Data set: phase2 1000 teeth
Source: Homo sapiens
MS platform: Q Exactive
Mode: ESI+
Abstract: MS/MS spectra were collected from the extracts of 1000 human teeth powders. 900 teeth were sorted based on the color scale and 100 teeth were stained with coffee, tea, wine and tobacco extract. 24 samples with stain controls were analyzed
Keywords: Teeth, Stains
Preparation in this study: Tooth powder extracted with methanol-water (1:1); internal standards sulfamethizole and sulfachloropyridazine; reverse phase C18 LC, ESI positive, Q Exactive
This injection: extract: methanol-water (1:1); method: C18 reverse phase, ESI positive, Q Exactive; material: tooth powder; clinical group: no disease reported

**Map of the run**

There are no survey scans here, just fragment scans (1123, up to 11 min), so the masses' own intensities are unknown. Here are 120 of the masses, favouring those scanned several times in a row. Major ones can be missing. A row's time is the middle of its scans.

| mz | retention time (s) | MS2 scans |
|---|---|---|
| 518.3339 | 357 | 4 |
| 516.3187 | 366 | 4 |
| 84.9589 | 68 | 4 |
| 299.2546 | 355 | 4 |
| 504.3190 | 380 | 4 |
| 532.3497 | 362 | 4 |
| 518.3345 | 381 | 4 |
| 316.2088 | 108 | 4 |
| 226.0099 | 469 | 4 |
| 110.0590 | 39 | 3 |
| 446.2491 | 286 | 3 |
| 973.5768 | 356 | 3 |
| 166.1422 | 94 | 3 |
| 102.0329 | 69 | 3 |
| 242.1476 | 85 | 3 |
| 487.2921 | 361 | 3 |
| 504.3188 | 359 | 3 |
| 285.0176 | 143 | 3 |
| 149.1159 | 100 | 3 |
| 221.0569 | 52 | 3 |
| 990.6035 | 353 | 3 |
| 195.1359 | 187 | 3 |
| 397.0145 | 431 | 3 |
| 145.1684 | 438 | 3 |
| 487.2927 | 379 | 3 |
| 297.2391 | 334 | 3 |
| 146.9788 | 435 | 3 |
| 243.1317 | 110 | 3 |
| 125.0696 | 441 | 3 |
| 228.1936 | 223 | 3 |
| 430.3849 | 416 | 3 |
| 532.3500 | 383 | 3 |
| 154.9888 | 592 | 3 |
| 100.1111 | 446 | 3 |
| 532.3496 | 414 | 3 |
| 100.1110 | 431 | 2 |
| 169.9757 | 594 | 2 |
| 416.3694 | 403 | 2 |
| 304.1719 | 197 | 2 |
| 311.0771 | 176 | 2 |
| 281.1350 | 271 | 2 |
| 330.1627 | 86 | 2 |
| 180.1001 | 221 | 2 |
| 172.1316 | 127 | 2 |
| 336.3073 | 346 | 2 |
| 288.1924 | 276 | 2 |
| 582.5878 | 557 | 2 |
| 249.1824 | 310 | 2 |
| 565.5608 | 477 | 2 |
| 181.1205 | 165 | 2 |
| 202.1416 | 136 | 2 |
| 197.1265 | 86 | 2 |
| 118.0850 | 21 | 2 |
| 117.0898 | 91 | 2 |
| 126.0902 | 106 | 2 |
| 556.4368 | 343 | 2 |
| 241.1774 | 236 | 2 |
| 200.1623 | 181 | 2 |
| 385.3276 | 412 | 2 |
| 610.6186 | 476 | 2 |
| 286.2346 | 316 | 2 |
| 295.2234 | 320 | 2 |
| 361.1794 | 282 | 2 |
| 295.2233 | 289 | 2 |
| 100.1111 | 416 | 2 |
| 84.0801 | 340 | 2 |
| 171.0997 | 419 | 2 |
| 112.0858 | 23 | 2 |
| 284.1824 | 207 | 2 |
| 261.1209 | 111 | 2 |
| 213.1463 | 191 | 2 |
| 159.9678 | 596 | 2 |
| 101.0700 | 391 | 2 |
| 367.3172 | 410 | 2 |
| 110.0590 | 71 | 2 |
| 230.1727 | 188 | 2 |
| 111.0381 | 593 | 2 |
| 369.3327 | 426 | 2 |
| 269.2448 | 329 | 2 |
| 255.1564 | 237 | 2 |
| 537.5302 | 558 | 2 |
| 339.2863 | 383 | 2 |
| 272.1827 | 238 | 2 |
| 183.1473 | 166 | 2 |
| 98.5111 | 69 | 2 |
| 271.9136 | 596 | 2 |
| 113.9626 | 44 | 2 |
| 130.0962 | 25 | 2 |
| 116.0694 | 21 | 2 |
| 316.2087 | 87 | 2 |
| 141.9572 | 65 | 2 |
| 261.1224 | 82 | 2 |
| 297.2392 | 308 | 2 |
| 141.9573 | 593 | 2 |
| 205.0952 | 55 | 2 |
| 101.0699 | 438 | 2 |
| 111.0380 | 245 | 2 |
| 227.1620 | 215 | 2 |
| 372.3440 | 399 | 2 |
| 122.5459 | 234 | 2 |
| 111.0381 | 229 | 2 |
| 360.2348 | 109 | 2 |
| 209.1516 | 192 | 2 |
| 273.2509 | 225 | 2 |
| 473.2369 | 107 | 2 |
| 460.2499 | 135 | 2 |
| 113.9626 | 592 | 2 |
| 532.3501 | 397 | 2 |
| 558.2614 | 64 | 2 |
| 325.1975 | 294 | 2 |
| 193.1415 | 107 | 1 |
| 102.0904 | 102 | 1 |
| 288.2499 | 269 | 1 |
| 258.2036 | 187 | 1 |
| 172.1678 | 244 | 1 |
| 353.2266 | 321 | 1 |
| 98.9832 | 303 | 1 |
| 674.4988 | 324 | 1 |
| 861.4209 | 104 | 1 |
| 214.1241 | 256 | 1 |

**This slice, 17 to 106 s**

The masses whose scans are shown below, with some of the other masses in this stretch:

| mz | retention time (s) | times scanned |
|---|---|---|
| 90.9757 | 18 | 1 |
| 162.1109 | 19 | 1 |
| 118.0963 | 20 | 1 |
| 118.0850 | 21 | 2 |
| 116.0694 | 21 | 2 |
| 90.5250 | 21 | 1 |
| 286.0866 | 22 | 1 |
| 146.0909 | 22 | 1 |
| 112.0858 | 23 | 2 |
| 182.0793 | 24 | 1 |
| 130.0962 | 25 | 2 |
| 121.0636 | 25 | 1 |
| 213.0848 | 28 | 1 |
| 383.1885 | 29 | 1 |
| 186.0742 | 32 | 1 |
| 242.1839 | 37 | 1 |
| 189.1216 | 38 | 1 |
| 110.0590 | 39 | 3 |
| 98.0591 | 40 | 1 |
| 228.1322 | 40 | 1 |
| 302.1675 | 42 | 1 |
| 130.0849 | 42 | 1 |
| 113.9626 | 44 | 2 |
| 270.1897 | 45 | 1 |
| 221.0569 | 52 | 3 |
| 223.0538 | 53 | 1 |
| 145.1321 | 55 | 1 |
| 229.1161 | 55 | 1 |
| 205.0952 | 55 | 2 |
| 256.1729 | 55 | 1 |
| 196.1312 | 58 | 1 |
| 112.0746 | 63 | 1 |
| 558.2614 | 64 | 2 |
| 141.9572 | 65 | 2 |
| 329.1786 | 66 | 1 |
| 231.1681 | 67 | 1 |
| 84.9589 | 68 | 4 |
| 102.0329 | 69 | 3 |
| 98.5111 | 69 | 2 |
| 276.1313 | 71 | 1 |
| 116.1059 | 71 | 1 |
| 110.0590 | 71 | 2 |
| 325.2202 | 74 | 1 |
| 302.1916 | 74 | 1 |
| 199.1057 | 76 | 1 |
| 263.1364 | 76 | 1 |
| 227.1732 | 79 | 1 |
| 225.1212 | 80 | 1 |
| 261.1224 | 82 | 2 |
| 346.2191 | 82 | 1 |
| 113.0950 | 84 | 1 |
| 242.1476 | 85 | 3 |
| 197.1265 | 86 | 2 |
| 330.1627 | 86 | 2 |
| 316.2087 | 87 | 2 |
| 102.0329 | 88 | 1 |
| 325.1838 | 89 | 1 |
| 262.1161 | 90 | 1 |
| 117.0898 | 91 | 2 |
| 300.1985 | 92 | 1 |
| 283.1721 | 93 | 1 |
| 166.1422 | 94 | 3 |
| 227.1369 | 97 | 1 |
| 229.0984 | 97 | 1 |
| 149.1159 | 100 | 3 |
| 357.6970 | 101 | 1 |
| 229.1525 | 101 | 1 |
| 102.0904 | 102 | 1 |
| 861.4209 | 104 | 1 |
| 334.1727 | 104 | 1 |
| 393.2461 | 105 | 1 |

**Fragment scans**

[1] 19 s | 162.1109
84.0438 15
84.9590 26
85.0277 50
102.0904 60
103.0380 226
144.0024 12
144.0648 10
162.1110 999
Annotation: Ion formula C7H16NO3+; adduct and structure open.
Peak assignments:
  162.1110 C7H16NO3+ (precursor)
  103.0380 C4H7O3+ (loss of C3H9N)
  102.0904 C5H12NO+ (loss of C2H4O2)
  85.0277 C4H5O2+
  84.0438 C4H6NO+

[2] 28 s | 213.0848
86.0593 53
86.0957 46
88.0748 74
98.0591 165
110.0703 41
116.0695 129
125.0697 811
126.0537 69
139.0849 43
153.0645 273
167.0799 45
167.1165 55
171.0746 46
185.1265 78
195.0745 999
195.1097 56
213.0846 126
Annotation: [M+H]+ of C9H12N2O4; a weak lead is O=C(O)CC1NC(=O)C2CCCN2C1=O or something close to it.
Peak assignments:
  213.0846 C9H13N2O4+ (precursor)
  195.0745 C9H11N2O3+ (loss of H2O)
  171.0746 C7H11N2O3+ (loss of C2H2O)
  167.0799 C8H11N2O2+ (loss of CH2O2)
  153.0645 C7H9N2O2+ (loss of C2H4O2)
  139.0849 C7H11N2O+ (loss of C2H2O3)
  126.0537 C6H8NO2+ (loss of C3H5NO2)
  125.0697 C6H9N2O+ (loss of C3H4O3)
  116.0695 C5H10NO2+ (loss of C4H3NO2)
  98.0591 C5H8NO+
  88.0748 C4H10NO+
  86.0593 C4H8NO+

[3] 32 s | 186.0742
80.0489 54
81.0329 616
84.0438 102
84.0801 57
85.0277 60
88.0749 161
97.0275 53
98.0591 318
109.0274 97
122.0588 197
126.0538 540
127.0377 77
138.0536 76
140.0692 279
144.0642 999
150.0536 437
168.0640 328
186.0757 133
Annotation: Ion formula C8H12NO4+; adduct and structure open.
Peak assignments:
  186.0757 C8H12NO4+ (precursor)
  168.0640 C8H10NO3+ (loss of H2O)
  150.0536 C8H8NO2+ (loss of 2 H2O)
  144.0642 C6H10NO3+ (loss of C2H2O)
  140.0692 C7H10NO2+ (loss of CH2O2)
  138.0536 C7H8NO2+ (loss of CH4O2)
  127.0377 C6H7O3+ (loss of C2H5NO)
  126.0538 C6H8NO2+ (loss of C2H4O2)
  122.0588 C7H8NO+ (loss of CH2O2 + H2O)
  109.0274 C6H5O2+ (loss of C2H7NO2)
  98.0591 C5H8NO+ (loss of C3H4O3)
  97.0275 C5H5O2+ (loss of C3H7NO2)
  88.0749 C4H10NO+ (loss of C4H2O3)
  85.0277 C4H5O2+
  84.0801 C5H10N+
  84.0438 C4H6NO+
  81.0329 C5H5O+
  80.0489 C5H6N+

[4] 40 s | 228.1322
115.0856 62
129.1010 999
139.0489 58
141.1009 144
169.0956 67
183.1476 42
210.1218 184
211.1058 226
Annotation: Ion formula C10H18N3O3+; adduct and structure open.
Candidates for C10H17N3O3 [M+H]+, with the chance of each:
  CC(C)CC1NC(=O)C(CC(N)=O)NC1=O: 11%
  Cordycedipeptide A, CCC(C)C1NC(=O)C(CC(N)=O)NC1=O: 4%
  none of these: 85%
Peak assignments:
  211.1058 C10H15N2O3+ (loss of NH3)
  210.1218 C10H16N3O2+ (loss of H2O)
  169.0956 C8H13N2O2+ (loss of C2H5NO)
  141.1009 C7H13N2O+ (loss of C3H5NO2)
  139.0489 C6H7N2O2+ (loss of C4H11NO)
  129.1010 C6H13N2O+ (loss of C4H5NO2)
  115.0856 C5H11N2O+

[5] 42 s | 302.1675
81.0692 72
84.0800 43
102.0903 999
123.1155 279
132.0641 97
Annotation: Tentative composition C13H24N3O5+.
Peak assignments:
  132.0641 C5H10NO3+
  123.1155 C9H15+
  102.0903 C5H12NO+
  84.0800 C5H10N+
  81.0692 C6H9+

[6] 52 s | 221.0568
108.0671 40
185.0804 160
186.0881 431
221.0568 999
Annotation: Likely formula C10H9ClN4 ([M+H]+, ion C10H10ClN4+).
Candidates for C10H9ClN4 [M+H]+, with the chance of each:
  4-N-(6-chloropyridazin-3-yl)benzene-1,4-diamine, Nc1ccc(Nc2ccc(Cl)nn2)cc1: 15%
  4-N-(5-chloropyrimidin-2-yl)benzene-1,4-diamine, Nc1ccc(Nc2ncc(Cl)cn2)cc1: 4%
  Nc1ccc(Nc2nccc(Cl)n2)cc1 (in silico): 3%
  none of these: 78%
Peak assignments:
  221.0568 C10H10ClN4+ (precursor)
  186.0881 C10H10N4+•
  185.0804 C10H9N4+ (loss of HCl)

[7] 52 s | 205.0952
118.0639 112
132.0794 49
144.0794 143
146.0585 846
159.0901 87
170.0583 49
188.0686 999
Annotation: Level 2: Tryptophan | C11H12N2O2 | [M+H]+ | NC(Cc1c[nH]c2ccccc12)C(=O)O Alternative with the same formula: O=C(O)CNCc1c[nH]c2ccccc12. Compound class: Indoles and derivatives.
Peak assignments:
  188.0686 C11H10NO2+ (loss of NH3)
  170.0583 C11H8NO+ (loss of H2O + NH3)
  159.0901 C10H11N2+ (loss of CH2O2)
  146.0585 C9H8NO+ (loss of C2H5NO)
  144.0794 C10H10N+ (loss of CH3NO2)
  132.0794 C9H10N+ (loss of C2H3NO2)
  118.0639 C8H8N+ (loss of C3H5NO2)

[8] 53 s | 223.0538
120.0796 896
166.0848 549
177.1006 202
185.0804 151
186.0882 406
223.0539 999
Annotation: Likely formula C10H9ClN4 ([M+H]+, ion C10H10ClN4+). What was isolated is the M+2 isotope of that ion.

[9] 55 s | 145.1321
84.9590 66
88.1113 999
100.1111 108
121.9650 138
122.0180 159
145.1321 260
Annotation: Likely formula C7H16N2O ([M+H]+, ion C7H17N2O+). Likely class: Carboxylic acids and derivatives.
Candidates for C7H16N2O [M+H]+, with the chance of each:
  2-amino-N-(3-methylbutyl)acetamide, CC(C)CCNC(=O)CN (in silico): 4%
  2-amino-N-(2-methylbutyl)acetamide, CCC(C)CNC(=O)CN (in silico): 4%
  2-amino-N-pentylacetamide, CCCCCNC(=O)CN (in silico): 3%
  none of these: 89%
Peak assignments:
  145.1321 C7H17N2O+ (precursor)
  100.1111 C6H14N+ (loss of CH3NO)
  88.1113 C5H14N+ (loss of C2H3NO)

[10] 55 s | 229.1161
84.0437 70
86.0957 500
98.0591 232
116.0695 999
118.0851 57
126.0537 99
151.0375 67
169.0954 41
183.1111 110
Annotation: Likely formula C10H16N2O4 ([M+H]+, ion C10H17N2O4+). Likely class: Carboxylic acids and derivatives.
Peak assignments:
  183.1111 C9H15N2O2+ (loss of CH2O2)
  169.0954 C8H13N2O2+ (loss of C2H4O2)
  151.0375 C8H7O3+
  126.0537 C6H8NO2+
  118.0851 C5H12NO2+
  116.0695 C5H10NO2+
  98.0591 C5H8NO+
  86.0957 C5H12N+
  84.0437 C4H6NO+

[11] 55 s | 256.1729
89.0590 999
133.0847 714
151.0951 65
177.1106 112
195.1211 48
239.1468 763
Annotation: pentaethylene glycol, OCCOCCOCCOCCOCCO; C10H22O6, [M+NH4]+. No standard was run. Likely class: Organooxygen compounds.
Candidates for C10H22O6 [M+NH4]+, with the chance of each:
  pentaethylene glycol, OCCOCCOCCOCCOCCO: 91%
  none of these: 9%
Peak assignments:
  239.1468 C10H23O6+ (loss of NH3)
  195.1211 C8H19O5+ (*OCCOCCOCCOCCO)
  177.1106 C8H17O4+ (*CCOCCOCCOCCO)
  151.0951 C6H15O4+ (*OCCOCCOCCO)
  133.0847 C6H13O3+ (*CCOCCOCCO)
  89.0590 C4H9O2+ (*CCOCCO)

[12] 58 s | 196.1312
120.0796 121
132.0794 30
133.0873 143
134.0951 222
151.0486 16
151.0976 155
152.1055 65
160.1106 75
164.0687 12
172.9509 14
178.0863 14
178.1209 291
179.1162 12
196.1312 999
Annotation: Level 2: 2,2'-[(4-Methylphenyl)imino]diethanol | C11H17NO2 | [M+H]+ | N(CCO)(CCO)c1ccc(C)cc1.
Peak assignments:
  196.1312 C11H18NO2+ (precursor)
  178.1209 C11H16NO+ (loss of H2O)
  160.1106 C11H14N+ (loss of 2 H2O)
  152.1055 C9H14NO+ (loss of C2H4O)
  151.0976 C9H13NO+•
  134.0951 C9H12N+ (loss of C2H6O2)
  132.0794 C9H10N+
  120.0796 C8H10N+ (loss of C3H8O2)

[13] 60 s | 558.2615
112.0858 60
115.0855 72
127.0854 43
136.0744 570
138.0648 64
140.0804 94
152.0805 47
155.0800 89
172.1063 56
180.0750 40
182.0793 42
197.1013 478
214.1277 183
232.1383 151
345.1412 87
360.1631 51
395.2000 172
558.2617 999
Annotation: Likely formula C26H35N7O7 ([M+H]+, ion C26H36N7O7+). Likely class: Polypeptides.
Candidates for C26H35N7O7 [M+H]+, with the chance of each:
  N=C(N)NCCCC(NC(=O)CN)C(=O)NC(Cc1ccc(O)cc1)C(=O)NC(Cc1ccc(O)cc1)C(=O)O (in silico): 13%
  none of these: 87%
Peak assignments:
  558.2617 C26H36N7O7+ (precursor)
  395.2000 C17H27N6O5+
  360.1631 C17H22N5O4+
  345.1412 C18H21N2O5+
  232.1383 C8H18N5O3+
  214.1277 C8H16N5O2+
  197.1013 C8H13N4O2+
  182.0793 C9H12NO3+
  180.0750 C8H10N3O2+
  172.1063 C7H14N3O2+
  155.0800 C7H11N2O2+
  152.0805 C7H10N3O+
  140.0804 C6H10N3O+
  138.0648 C6H8N3O+
  136.0744 C8H10NO+
  127.0854 C6H11N2O+
  115.0855 C5H11N2O+
  112.0858 C5H10N3+

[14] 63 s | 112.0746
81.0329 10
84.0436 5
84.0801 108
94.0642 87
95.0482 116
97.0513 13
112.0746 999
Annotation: Likely formula C6H9NO ([M+H]+, ion C6H10NO+).
Candidates for C6H9NO [M+H]+, with the chance of each:
  5-Imino-2-methyl-1-cyclopenten-1-ol, CC1=C(O)C(=N)CC1: 13%
  3-methyl-3,4-dihydro-1H-pyridin-2-one, CC1CC=CNC1=O: 4%
  3-amino-2-methylcyclopent-2-en-1-one, CC1=C(N)CCC1=O: 3%
  none of these: 80%
Peak assignments:
  112.0746 C6H10NO+ (precursor)
  95.0482 C6H7O+ (loss of NH3)
  94.0642 C6H8N+ (loss of H2O)
  84.0801 C5H10N+ (loss of CO)
  84.0436 C4H6NO+ (loss of C2H4)
  81.0329 C5H5O+ (loss of CH5N)

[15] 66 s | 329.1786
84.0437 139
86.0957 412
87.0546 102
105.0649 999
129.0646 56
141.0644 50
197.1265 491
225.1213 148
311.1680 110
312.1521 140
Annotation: Likely formula C14H24N4O5 ([M+H]+, ion C14H25N4O5+).
Candidates for C14H24N4O5 [M+H]+, with the chance of each:
  CC(C)CC(NC(=O)C1CCC(=O)N1)C(=O)NC(CO)C(N)=O (in silico): 19%
  none of these: 81%
Peak assignments:
  312.1521 C14H22N3O5+ (loss of NH3)
  311.1680 C14H23N4O4+ (loss of H2O)
  225.1213 C11H17N2O3+
  197.1265 C10H17N2O2+
  141.0644 C6H9N2O2+
  129.0646 C5H9N2O2+
  105.0649 C3H9N2O2+
  87.0546 C3H7N2O+
  86.0957 C5H12N+
  84.0437 C4H6NO+

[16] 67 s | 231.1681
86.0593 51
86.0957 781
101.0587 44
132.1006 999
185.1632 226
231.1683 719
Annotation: Likely formula C11H22N2O3 ([M+H]+, ion C11H23N2O3+). Likely class: Carboxylic acids and derivatives.
Candidates for C11H22N2O3 [M+H]+, with the chance of each:
  Valylleucine, CC(C)CC(NC(=O)C(N)C(C)C)C(=O)O: 6%
  ValylIsoleucine, CCC(C)C(NC(=O)C(N)C(C)C)C(=O)O: 6%
  none of these: 88%
Peak assignments:
  231.1683 C11H23N2O3+ (precursor)
  185.1632 C10H21N2O+ (loss of CH2O2)
  132.1006 C6H14NO2+ (loss of C5H9NO)
  101.0587 C5H9O2+
  86.0957 C5H12N+
  86.0593 C4H8NO+

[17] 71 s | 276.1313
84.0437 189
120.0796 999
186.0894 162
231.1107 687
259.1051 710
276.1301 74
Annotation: Ion formula C14H18N3O3+; adduct and structure open. Likely class: Carboxylic acids and derivatives.
Peak assignments:
  276.1301 C14H18N3O3+ (precursor)
  259.1051 C14H15N2O3+ (loss of NH3)
  231.1107 C13H15N2O2+ (loss of CH3NO)
  186.0894 C12H12NO+ (loss of C2H6N2O2)
  120.0796 C8H10N+
  84.0437 C4H6NO+

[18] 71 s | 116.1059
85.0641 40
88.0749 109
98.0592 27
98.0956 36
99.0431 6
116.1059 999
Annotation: Ion formula C6H14NO+; adduct and structure open.
Peak assignments:
  116.1059 C6H14NO+ (precursor)
  98.0956 C6H12N+ (loss of H2O)
  88.0749 C4H10NO+ (loss of C2H4)
  85.0641 C5H9O+ (loss of CH5N)

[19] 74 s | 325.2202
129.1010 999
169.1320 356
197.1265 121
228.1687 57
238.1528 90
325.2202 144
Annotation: Likely formula C16H28N4O3 ([M+H]+, ion C16H29N4O3+). Likely class: Carboxylic acids and derivatives.
Candidates for C16H28N4O3 [M+H]+, with the chance of each:
  CC(C)C(NC(=O)C1CCCN1)C(=O)NCC(=O)N1CCCC1 (in silico): 15%
  none of these: 85%
Peak assignments:
  325.2202 C16H29N4O3+ (precursor)
  238.1528 C12H20N3O2+ (loss of C4H9NO)
  228.1687 C11H22N3O2+ (loss of C5H7NO)
  197.1265 C10H17N2O2+
  169.1320 C9H17N2O+
  129.1010 C6H13N2O+

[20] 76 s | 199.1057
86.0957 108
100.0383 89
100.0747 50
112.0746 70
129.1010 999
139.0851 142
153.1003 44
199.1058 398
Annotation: Ion formula C9H15N2O3+; adduct and structure open.
Peak assignments:
  199.1058 C9H15N2O3+ (precursor)
  153.1003 C8H13N2O+ (loss of CH2O2)
  139.0851 C7H11N2O+ (loss of C2H4O2)
  129.1010 C6H13N2O+ (loss of C3H2O2)
  112.0746 C6H10NO+ (loss of C3H5NO2)
  100.0747 C5H10NO+ (loss of C4H5NO2)
  100.0383 C4H6NO2+ (loss of C5H9NO)
  86.0957 C5H12N+

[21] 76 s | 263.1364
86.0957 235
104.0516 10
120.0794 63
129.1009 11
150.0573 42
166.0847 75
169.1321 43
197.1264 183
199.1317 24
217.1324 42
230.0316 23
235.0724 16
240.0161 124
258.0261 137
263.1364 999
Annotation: Likely formula C14H18N2O3 ([M+H]+, ion C14H19N2O3+).
Peak assignments:
  263.1364 C14H19N2O3+ (precursor)
  217.1324 C13H17N2O+ (loss of CH2O2)
  197.1264 C10H17N2O2+ (loss of C4H2O)
  166.0847 C9H12NO2+ (loss of C5H7NO)
  129.1009 C6H13N2O+
  120.0794 C8H10N+
  86.0957 C5H12N+

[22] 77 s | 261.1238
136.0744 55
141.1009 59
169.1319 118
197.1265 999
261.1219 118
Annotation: Likely formula C11H20N2O3S ([M+H]+, ion C11H21N2O3S+). Likely class: Carboxylic acids and derivatives.
Peak assignments:
  261.1219 C11H21N2O3S+ (precursor)
  197.1265 C10H17N2O2+ (loss of CH4OS)
  169.1319 C9H17N2O+ (loss of C2H4O2S)
  141.1009 C7H13N2O+
  136.0744 C8H10NO+

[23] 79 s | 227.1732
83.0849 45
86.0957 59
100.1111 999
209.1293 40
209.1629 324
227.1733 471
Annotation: Ion formula C12H23N2O2+; adduct and structure open.
Peak assignments:
  227.1733 C12H23N2O2+ (precursor)
  209.1629 C12H21N2O+ (loss of H2O)
  100.1111 C6H14N+
  86.0957 C5H12N+
  83.0849 C6H11+

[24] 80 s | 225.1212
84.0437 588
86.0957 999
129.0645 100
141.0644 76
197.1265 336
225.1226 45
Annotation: Ion formula C11H17N2O3+; adduct and structure open. Likely class: Carboxylic acids and derivatives.
Peak assignments:
  225.1226 C11H17N2O3+ (precursor)
  197.1265 C10H17N2O2+ (loss of CO)
  141.0644 C6H9N2O2+ (loss of C5H8O)
  129.0645 C5H9N2O2+ (loss of C6H8O)
  86.0957 C5H12N+
  84.0437 C4H6NO+

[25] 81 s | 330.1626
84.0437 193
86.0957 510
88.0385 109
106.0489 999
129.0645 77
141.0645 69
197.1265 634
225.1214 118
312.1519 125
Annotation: Ion formula C14H24N3O6+; adduct and structure open. Likely class: Carboxylic acids and derivatives.
Candidates, with the chance of each:
  Glu-Leu-Ser, CC(C)CC(NC(=O)C(N)CCC(=O)O)C(=O)NC(CO)C(=O)O as [M+H-H2O]+: 12%
  CC(C)CC(NC(=O)C1CCC(=O)N1)C(=O)NC(CO)C(=O)O as [M+H]+ (in silico): 7%
  Glu-Ile-Ser, CCC(C)C(NC(=O)C(N)CCC(=O)O)C(=O)NC(CO)C(=O)O as [M+H-H2O]+: 4%
  none of these: 77%
Peak assignments:
  312.1519 C14H22N3O5+ (loss of H2O)
  225.1214 C11H17N2O3+
  197.1265 C10H17N2O2+
  141.0645 C6H9N2O2+
  129.0645 C5H9N2O2+
  106.0489 C3H8NO3+
  88.0385 C3H6NO2+
  86.0957 C5H12N+
  84.0437 C4H6NO+

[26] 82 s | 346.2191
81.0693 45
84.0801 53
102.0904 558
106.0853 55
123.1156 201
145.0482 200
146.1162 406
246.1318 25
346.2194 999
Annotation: Ion formula C17H32NO6+; adduct and structure open.
Peak assignments:
  346.2194 C17H32NO6+ (precursor)
  246.1318 C11H20NO5+
  146.1162 C7H16NO2+
  145.0482 C6H9O4+
  123.1156 C9H15+
  106.0853 C4H12NO2+
  102.0904 C5H12NO+
  84.0801 C5H10N+
  81.0693 C6H9+

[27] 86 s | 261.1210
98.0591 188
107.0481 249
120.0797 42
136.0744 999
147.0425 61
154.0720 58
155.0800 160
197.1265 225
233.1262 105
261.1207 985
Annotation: Formula C14H16N2O3, ion [M+H]+. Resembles cyclo(tyrosyl-prolyl) (C1(Cc2ccc(O)cc2)N=C(O)C2CCCN2C1=O) but not peak for peak; possibly an isomer. Class: Carboxylic acids and derivatives.
Peak assignments:
  261.1207 C14H17N2O3+ (precursor)
  233.1262 C13H17N2O2+ (loss of CO)
  155.0800 C7H11N2O2+
  147.0425 C9H7O2+
  136.0744 C8H10NO+
  107.0481 C7H7O+
  98.0591 C5H8NO+

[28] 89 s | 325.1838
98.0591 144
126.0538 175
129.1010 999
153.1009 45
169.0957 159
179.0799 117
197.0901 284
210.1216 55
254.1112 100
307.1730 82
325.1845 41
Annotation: Likely formula C15H24N4O4 ([M+H]+, ion C15H25N4O4+). Likely class: Carboxylic acids and derivatives.
Candidates for C15H24N4O4 [M+H]+, with the chance of each:
  CC(NC(=O)C1CCCN1C=O)C(=O)NCC(=O)N1CCCC1 (in silico): 16%
  none of these: 84%
Peak assignments:
  325.1845 C15H25N4O4+ (precursor)
  307.1730 C15H23N4O3+ (loss of H2O)
  254.1112 C11H16N3O4+ (loss of C4H9N)
  210.1216 C10H16N3O2+
  197.0901 C9H13N2O3+
  179.0799 C9H11N2O2+
  169.0957 C8H13N2O2+
  153.1009 C8H13N2O+
  129.1010 C6H13N2O+
  126.0538 C6H8NO2+
  98.0591 C5H8NO+

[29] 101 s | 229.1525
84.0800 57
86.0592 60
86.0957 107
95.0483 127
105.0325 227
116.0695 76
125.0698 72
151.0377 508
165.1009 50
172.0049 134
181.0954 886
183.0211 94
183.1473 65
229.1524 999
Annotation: Tentative composition C11H21N2O3+. May be an in-source fragment.
Peak assignments:
  229.1524 C11H21N2O3+ (precursor)
  183.1473 C10H19N2O+ (loss of CH2O2)
  181.0954 C9H13N2O2+
  165.1009 C9H13N2O+
  125.0698 C6H9N2O+
  116.0695 C5H10NO2+
  105.0325 C7H5O+
  95.0483 C6H7O+
  86.0957 C5H12N+
  86.0592 C4H8NO+
  84.0800 C5H10N+

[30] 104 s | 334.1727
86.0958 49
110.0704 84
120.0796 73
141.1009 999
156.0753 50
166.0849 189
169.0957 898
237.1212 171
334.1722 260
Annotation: [M+H]+ of C17H23N3O4; probably Pro-Ala-Phe, CC(NC(=O)C1CCCN1)C(=O)NC(Cc1ccccc1)C(=O)O or a near isomer. Likely class: Polypeptides.
Peak assignments:
  334.1722 C17H24N3O4+ (precursor)
  237.1212 C12H17N2O3+ (loss of C5H7NO)
  169.0957 C8H13N2O2+
  166.0849 C9H12NO2+
  156.0753 C6H10N3O2+
  141.1009 C7H13N2O+
  120.0796 C8H10N+
  110.0704 C5H8N3+
  86.0958 C5H12N+

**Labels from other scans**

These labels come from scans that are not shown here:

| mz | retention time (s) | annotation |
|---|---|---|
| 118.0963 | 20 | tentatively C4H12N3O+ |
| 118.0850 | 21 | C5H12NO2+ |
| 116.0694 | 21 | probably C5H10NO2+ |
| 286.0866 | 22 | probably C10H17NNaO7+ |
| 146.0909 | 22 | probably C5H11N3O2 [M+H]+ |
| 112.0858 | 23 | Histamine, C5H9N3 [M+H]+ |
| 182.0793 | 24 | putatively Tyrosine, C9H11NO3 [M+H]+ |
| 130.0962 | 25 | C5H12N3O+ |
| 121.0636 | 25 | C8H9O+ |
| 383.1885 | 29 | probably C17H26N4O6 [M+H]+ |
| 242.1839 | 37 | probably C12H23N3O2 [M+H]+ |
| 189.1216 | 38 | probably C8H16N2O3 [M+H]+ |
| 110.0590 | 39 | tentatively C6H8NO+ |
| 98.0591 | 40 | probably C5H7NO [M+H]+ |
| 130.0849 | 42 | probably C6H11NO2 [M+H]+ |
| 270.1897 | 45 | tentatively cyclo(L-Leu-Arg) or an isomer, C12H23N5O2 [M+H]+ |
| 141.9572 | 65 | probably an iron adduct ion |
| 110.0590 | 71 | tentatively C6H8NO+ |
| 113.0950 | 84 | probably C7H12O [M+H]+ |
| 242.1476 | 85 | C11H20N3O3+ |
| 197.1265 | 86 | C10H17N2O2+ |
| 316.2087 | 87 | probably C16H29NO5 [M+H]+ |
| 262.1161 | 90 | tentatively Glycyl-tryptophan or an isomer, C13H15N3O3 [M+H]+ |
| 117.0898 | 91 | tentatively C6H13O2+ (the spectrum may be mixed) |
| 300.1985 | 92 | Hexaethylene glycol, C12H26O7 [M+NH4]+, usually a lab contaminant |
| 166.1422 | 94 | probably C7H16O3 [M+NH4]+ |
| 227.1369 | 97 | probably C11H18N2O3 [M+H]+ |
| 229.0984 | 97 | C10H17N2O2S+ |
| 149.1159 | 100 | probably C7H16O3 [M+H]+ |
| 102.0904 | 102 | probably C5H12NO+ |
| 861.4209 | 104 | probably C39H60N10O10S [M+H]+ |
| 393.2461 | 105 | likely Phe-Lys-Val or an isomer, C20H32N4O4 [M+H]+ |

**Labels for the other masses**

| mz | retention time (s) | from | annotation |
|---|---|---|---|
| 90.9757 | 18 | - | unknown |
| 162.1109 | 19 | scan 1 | C7H16NO3+ |
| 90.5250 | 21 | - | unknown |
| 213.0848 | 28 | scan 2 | tentatively O=C(O)CC1NC(=O)C2CCCN2C1=O or an isomer, C9H12N2O4 [M+H]+ |
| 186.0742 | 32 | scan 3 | C8H12NO4+ |
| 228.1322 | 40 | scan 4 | C10H18N3O3+ |
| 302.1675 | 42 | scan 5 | tentatively C13H24N3O5+ |
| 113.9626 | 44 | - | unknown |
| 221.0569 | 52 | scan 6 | probably C10H9ClN4 [M+H]+ |
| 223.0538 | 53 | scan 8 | perhaps an isotope peak of C10H10ClN4+ |
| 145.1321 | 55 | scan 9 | probably C7H16N2O [M+H]+ |
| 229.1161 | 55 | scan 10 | probably C10H16N2O4 [M+H]+ |
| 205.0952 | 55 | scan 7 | putatively Tryptophan or an isomer, C11H12N2O2 [M+H]+ |
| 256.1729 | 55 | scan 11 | pentaethylene glycol, C10H22O6 [M+NH4]+, usually a lab contaminant |
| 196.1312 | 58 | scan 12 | putatively 2,2'-[(4-Methylphenyl)imino]diethanol, C11H17NO2 [M+H]+, usually a lab contaminant |
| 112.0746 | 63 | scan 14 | probably C6H9NO [M+H]+ |
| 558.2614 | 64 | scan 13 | probably C26H35N7O7 [M+H]+ |
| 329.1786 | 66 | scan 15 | probably C14H24N4O5 [M+H]+ |
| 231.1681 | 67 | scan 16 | probably C11H22N2O3 [M+H]+ |
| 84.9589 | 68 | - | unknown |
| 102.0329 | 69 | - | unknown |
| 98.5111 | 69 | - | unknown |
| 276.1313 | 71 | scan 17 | C14H18N3O3+ |
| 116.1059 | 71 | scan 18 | C6H14NO+ |
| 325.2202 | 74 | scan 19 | probably C16H28N4O3 [M+H]+ |
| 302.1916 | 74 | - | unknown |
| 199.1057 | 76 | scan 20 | C9H15N2O3+ |
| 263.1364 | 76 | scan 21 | probably C14H18N2O3 [M+H]+ |
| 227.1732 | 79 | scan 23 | C12H23N2O2+ |
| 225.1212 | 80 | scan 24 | C11H17N2O3+ |
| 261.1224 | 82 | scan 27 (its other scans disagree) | tentatively cyclo(tyrosyl-prolyl) or an isomer, C14H16N2O3 [M+H]+ |
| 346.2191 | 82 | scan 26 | C17H32NO6+ |
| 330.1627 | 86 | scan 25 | C14H24N3O6+ |
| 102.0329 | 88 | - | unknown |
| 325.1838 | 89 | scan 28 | probably C15H24N4O4 [M+H]+ |
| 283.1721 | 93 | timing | probably [M+H]+ of the molecule that gives 300.1985 (Hexaethylene glycol), usually a lab contaminant |
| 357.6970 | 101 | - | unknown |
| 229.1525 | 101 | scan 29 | tentatively C11H21N2O3+ |
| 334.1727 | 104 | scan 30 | likely Pro-Ala-Phe or an isomer, C17H23N3O4 [M+H]+ |

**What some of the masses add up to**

- At 92 s, 2 masses probably come from one molecule, Hexaethylene glycol (C12H26O7), usually a lab contaminant: 300.1985 [M+NH4]+ and 283.1721 [M+H]+.